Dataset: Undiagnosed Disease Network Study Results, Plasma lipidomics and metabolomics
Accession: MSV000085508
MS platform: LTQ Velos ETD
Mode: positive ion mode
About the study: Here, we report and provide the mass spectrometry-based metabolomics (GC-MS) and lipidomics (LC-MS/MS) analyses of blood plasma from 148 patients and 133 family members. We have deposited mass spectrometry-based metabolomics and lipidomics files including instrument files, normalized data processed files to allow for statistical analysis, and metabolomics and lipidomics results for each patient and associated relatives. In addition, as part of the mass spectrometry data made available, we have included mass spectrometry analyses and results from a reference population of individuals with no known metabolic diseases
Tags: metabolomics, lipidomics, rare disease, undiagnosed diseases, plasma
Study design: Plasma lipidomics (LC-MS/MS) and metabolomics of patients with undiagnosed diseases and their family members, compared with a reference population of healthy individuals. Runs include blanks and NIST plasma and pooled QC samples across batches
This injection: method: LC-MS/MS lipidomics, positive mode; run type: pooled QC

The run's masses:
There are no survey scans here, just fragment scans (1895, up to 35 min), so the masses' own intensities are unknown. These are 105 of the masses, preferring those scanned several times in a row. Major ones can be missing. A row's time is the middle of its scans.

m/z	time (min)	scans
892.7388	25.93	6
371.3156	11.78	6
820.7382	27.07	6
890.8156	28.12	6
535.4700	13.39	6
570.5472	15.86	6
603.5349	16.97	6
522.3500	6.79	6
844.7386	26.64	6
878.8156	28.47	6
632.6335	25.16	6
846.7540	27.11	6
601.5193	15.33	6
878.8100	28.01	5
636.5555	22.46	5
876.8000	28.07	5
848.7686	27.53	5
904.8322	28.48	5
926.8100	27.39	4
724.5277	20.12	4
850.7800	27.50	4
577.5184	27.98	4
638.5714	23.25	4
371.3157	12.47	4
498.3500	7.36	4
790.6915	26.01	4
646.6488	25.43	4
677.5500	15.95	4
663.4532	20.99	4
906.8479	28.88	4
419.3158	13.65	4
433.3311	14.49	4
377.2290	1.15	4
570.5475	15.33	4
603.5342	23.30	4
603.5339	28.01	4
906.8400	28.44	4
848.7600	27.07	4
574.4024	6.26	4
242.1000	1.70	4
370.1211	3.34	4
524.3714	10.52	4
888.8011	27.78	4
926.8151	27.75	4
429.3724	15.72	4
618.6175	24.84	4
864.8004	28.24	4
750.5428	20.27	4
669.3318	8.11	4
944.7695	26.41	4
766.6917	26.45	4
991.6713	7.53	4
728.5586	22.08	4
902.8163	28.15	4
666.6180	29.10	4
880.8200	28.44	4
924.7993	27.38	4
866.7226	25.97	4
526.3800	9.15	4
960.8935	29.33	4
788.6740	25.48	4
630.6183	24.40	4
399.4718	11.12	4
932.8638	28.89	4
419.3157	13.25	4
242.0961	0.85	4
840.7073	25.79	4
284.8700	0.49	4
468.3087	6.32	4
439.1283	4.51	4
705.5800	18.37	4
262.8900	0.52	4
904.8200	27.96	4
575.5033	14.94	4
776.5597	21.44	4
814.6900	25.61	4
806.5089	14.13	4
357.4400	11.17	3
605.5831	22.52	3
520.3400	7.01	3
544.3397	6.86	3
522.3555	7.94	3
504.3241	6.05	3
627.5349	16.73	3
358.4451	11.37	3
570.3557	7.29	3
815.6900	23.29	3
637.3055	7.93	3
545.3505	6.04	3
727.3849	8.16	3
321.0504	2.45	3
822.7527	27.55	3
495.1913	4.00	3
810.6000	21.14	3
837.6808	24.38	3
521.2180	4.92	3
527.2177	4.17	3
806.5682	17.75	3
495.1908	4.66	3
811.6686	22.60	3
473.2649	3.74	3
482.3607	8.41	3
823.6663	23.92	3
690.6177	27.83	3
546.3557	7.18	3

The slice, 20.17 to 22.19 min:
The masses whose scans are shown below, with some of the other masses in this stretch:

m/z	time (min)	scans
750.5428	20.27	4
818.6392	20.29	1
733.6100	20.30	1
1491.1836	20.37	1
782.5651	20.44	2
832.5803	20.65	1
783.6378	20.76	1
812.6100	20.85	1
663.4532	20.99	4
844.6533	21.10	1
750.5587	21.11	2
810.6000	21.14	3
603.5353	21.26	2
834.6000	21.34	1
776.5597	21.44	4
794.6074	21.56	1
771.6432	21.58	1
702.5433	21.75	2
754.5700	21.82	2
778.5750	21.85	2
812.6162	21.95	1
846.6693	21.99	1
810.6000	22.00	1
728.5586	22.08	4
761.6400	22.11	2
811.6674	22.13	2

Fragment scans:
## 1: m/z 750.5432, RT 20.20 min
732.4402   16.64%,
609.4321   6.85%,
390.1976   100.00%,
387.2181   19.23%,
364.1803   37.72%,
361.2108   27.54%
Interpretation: The ion is C43H77NO7P+. Class: Glycerophospholipids. A better scan would help confirm this.
Assigned peaks:
- 364.1803 C20H29O4P+•

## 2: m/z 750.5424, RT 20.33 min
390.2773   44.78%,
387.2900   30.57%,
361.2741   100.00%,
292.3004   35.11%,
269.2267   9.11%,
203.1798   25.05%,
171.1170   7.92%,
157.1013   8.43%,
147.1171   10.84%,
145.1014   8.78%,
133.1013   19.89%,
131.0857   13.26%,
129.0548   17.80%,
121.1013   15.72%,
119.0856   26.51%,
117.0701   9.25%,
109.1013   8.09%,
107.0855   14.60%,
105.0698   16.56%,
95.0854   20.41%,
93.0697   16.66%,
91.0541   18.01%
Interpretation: The ion is C43H77NO7P+.
Assigned peaks:
- 390.2773 C20H41NO4P+
- 387.2900 C25H39O3+
- 361.2741 C23H37O3+
- 292.3004 C20H38N+
- 269.2267 C20H29+
- 203.1798 C15H23+
- 171.1170 C13H15+
- 157.1013 C12H13+
- 147.1171 C11H15+
- 145.1014 C11H13+
- 133.1013 C10H13+
- 131.0857 C10H11+
- 129.0548 C6H9O3+
- 121.1013 C9H13+
- 119.0856 C9H11+
- 117.0701 C9H9+
- 109.1013 C8H13+
- 107.0855 C8H11+
- 105.0698 C8H9+
- 95.0854 C7H11+
- 93.0697 C7H9+
- 91.0541 C7H7+

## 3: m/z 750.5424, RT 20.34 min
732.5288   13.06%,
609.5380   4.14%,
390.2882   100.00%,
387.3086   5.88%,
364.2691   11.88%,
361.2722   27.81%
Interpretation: Ion formula probably C43H77NO7P+.
Assigned peaks:
- 609.5380 C38H74O3P+
- 361.2722 C23H37O3+

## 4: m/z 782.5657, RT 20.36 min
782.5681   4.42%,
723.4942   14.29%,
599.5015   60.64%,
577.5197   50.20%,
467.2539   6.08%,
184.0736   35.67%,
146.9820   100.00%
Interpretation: [M+Na]+ of PC 34:1, C42H82NO8P.
Assigned peaks:
- 782.5681 C42H82NNaO8P+ (precursor)
- 723.4942 C39H73NaO8P+
- 577.5197 C37H69O4+
- 467.2539 C23H41NaO6P+
- 146.9820 C2H5NaO4P+

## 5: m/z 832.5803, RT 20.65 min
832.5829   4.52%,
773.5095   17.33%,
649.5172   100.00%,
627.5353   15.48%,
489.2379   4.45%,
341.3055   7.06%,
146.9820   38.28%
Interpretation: A weak lead: PC 38:4, C46H84NO8P, [M+Na]+.
Assigned peaks:
- 832.5829 C46H84NNaO8P+ (precursor)
- 773.5095 C43H75NaO8P+
- 489.2379 C25H39NaO6P+
- 341.3055 C21H41O3+
- 146.9820 C2H5NaO4P+

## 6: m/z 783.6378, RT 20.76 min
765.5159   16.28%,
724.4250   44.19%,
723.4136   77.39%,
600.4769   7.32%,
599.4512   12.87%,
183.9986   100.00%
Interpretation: Ion formula probably C45H88N2O6P+. A better scan would help confirm this. Much of the strong signal is not assigned to this ion.

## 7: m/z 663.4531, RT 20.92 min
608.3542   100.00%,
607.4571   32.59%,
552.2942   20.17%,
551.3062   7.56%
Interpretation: The ion is C42H64O4P+. A better scan would help confirm this. Much of the strong signal is not assigned to this ion.

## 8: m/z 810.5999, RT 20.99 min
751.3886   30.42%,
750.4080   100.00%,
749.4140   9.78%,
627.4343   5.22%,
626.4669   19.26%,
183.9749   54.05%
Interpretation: Ion formula probably C46H85NO8P+. A better scan would help confirm this. Much of the strong signal is not assigned to this ion.

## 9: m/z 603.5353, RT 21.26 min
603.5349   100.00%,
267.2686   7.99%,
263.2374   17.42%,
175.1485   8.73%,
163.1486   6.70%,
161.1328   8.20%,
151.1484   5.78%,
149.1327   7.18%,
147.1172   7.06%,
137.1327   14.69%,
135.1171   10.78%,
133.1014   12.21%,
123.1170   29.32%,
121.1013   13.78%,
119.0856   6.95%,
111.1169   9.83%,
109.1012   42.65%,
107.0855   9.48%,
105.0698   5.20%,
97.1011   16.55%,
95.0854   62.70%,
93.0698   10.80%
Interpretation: Ion C39H71O4+, likely [M+H-H2O]+ of C39H72O5; structure open. Class: Glycerolipids.
Assigned peaks:
- 603.5349 C39H71O4+ (precursor)
- 267.2686 C18H35O+
- 263.2374 C18H31O+
- 175.1485 C13H19+
- 163.1486 C12H19+
- 161.1328 C12H17+
- 151.1484 C11H19+
- 149.1327 C11H17+
- 147.1172 C11H15+
- 137.1327 C10H17+
- 135.1171 C10H15+
- 133.1014 C10H13+
- 123.1170 C9H15+
- 121.1013 C9H13+
- 119.0856 C9H11+
- 111.1169 C8H15+
- 109.1012 C8H13+
- 107.0855 C8H11+
- 105.0698 C8H9+
- 97.1011 C7H13+
- 95.0854 C7H11+
- 93.0698 C7H9+

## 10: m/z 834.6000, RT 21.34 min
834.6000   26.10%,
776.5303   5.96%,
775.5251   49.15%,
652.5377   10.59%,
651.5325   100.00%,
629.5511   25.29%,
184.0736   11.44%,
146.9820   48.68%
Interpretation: Ion formula probably C46H86NNaO8P+. Class: Glycerophospholipids.
Assigned peaks:
- 834.6000 C46H86NNaO8P+ (precursor)
- 775.5251 C43H77NaO8P+
- 146.9820 C2H5NaO4P+

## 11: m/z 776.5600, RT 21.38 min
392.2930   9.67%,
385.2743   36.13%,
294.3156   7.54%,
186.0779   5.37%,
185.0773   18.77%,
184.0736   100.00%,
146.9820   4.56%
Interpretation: The ion is C45H79NO7P+. Class: Glycerophospholipids.
Assigned peaks:
- 385.2743 C25H37O3+
- 294.3156 C20H40N+
- 184.0736 C5H15NO4P+

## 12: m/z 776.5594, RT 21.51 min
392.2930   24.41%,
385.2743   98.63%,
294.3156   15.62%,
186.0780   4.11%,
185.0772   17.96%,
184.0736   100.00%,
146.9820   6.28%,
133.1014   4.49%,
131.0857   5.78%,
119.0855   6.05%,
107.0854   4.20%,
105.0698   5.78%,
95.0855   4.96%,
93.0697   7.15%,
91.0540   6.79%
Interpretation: The ion is C45H79NO7P+. Class: Glycerophospholipids.
Assigned peaks:
- 385.2743 C25H37O3+
- 294.3156 C20H40N+
- 184.0736 C5H15NO4P+
- 133.1014 C10H13+
- 131.0857 C10H11+
- 119.0855 C9H11+
- 107.0854 C8H11+
- 105.0698 C8H9+
- 95.0855 C7H11+
- 93.0697 C7H9+
- 91.0540 C7H7+

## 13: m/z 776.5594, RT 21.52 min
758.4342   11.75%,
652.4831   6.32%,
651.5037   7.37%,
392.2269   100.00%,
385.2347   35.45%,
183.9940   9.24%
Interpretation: The ion is C45H79NO7P+. A better scan would help confirm this.
Assigned peaks:
- 385.2347 C17H38O7P+

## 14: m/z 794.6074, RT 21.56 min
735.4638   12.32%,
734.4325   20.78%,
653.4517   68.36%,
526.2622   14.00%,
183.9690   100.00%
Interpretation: Ion formula probably C46H85NO7P+. A better scan would help confirm this. Much of the strong signal is not assigned to this ion.

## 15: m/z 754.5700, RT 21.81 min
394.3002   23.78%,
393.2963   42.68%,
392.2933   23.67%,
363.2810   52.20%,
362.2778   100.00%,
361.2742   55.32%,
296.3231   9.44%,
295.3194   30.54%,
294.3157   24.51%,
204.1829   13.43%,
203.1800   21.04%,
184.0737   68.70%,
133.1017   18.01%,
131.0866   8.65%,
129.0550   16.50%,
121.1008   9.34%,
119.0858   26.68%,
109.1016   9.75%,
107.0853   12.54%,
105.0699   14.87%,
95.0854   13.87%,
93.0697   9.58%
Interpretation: Precursor ion composition C43H81NO7P+; no structure assigned.
Assigned peaks:
- 361.2742 C23H37O3+
- 294.3157 C20H40N+
- 203.1800 C15H23+
- 184.0737 C5H15NO4P+
- 133.1017 C10H13+
- 129.0550 C6H9O3+
- 121.1008 C9H13+
- 119.0858 C9H11+
- 109.1016 C8H13+
- 107.0853 C8H11+
- 105.0699 C8H9+
- 95.0854 C7H11+
- 93.0697 C7H9+

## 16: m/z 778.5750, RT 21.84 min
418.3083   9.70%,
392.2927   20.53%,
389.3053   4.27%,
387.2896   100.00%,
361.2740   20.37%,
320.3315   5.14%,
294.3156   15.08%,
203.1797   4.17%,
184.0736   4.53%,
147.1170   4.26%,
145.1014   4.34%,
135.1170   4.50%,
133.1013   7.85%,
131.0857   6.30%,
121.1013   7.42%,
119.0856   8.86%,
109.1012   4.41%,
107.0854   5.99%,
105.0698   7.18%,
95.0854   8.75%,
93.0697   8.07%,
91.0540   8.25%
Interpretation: The ion is C45H81NO7P+.
Assigned peaks:
- 418.3083 C22H45NO4P+
- 392.2927 C20H43NO4P+
- 389.3053 C25H41O3+
- 387.2896 C25H39O3+
- 361.2740 C23H37O3+
- 320.3315 C22H42N+
- 294.3156 C20H40N+
- 203.1797 C15H23+
- 184.0736 C5H15NO4P+
- 147.1170 C11H15+
- 145.1014 C11H13+
- 135.1170 C10H15+
- 133.1013 C10H13+
- 131.0857 C10H11+
- 121.1013 C9H13+
- 119.0856 C9H11+
- 109.1012 C8H13+
- 107.0854 C8H11+
- 105.0698 C8H9+
- 95.0854 C7H11+
- 93.0697 C7H9+
- 91.0540 C7H7+

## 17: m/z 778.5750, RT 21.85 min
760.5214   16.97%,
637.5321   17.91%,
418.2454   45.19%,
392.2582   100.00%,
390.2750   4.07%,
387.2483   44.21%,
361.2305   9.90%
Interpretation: The ion is C45H81NO7P+. A better scan would help confirm this.
Assigned peaks:
- 637.5321 C39H74O4P+
- 392.2582 C26H34NO2+
- 390.2750 C20H41NO4P+

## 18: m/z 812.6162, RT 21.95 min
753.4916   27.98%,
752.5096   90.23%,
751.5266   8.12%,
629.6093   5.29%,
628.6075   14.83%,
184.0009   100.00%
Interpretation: Ion formula probably C46H87NO8P+. A better scan would help confirm this. Much of the strong signal is not assigned to this ion.

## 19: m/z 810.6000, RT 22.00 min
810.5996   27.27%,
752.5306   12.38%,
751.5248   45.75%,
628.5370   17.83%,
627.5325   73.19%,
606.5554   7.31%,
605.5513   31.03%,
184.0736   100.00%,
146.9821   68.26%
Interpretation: Ion formula probably C44H86NNaO8P+. A better scan would help confirm this.
Assigned peaks:
- 810.5996 C44H86NNaO8P+ (precursor)
- 751.5248 C41H77NaO8P+
- 605.5513 C39H73O4+
- 146.9821 C2H5NaO4P+

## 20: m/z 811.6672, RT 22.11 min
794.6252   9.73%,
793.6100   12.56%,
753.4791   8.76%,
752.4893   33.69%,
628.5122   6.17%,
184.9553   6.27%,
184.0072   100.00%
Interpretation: Probably SM 42:3;O2, C47H91N2O6P, as [M+H]+. A better scan would help confirm this.

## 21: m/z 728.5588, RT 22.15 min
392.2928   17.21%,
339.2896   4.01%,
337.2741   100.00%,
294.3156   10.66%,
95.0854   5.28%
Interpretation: The ion is C41H79NO7P+. Class: Glycerophospholipids.
Assigned peaks:
- 392.2928 C20H43NO4P+
- 339.2896 C21H39O3+
- 337.2741 C21H37O3+
- 294.3156 C20H40N+
- 95.0854 C7H11+

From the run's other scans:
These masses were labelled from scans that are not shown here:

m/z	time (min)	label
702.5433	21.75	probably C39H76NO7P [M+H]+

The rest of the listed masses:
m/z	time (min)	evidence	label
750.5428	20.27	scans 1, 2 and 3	probably C43H77NO7P+
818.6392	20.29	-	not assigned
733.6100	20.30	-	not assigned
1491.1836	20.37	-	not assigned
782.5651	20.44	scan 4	PC 34:1, C42H82NO8P [M+Na]+
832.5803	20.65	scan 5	tentatively PC 38:4, C46H84NO8P [M+Na]+
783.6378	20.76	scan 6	tentatively C45H88N2O6P+ (the spectrum may be mixed)
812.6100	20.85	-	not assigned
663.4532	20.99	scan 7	probably C42H64O4P+ (the spectrum may be mixed)
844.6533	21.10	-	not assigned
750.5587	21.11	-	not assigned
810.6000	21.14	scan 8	tentatively C46H85NO8P+ (the spectrum may be mixed)
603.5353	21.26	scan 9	probably C39H72O5 [M+H-H2O]+
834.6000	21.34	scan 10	tentatively C46H86NNaO8P+
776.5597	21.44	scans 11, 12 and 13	C45H79NO7P+
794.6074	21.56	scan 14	tentatively C46H85NO7P+ (the spectrum may be mixed)
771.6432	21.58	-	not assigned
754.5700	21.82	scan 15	C43H81NO7P+
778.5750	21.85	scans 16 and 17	C45H81NO7P+
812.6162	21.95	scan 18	tentatively C46H87NO8P+ (the spectrum may be mixed)
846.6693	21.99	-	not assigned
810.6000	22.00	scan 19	tentatively C44H86NNaO8P+
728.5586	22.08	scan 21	C41H79NO7P+
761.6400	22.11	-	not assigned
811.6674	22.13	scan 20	likely SM 42:3;O2, C47H91N2O6P [M+H]+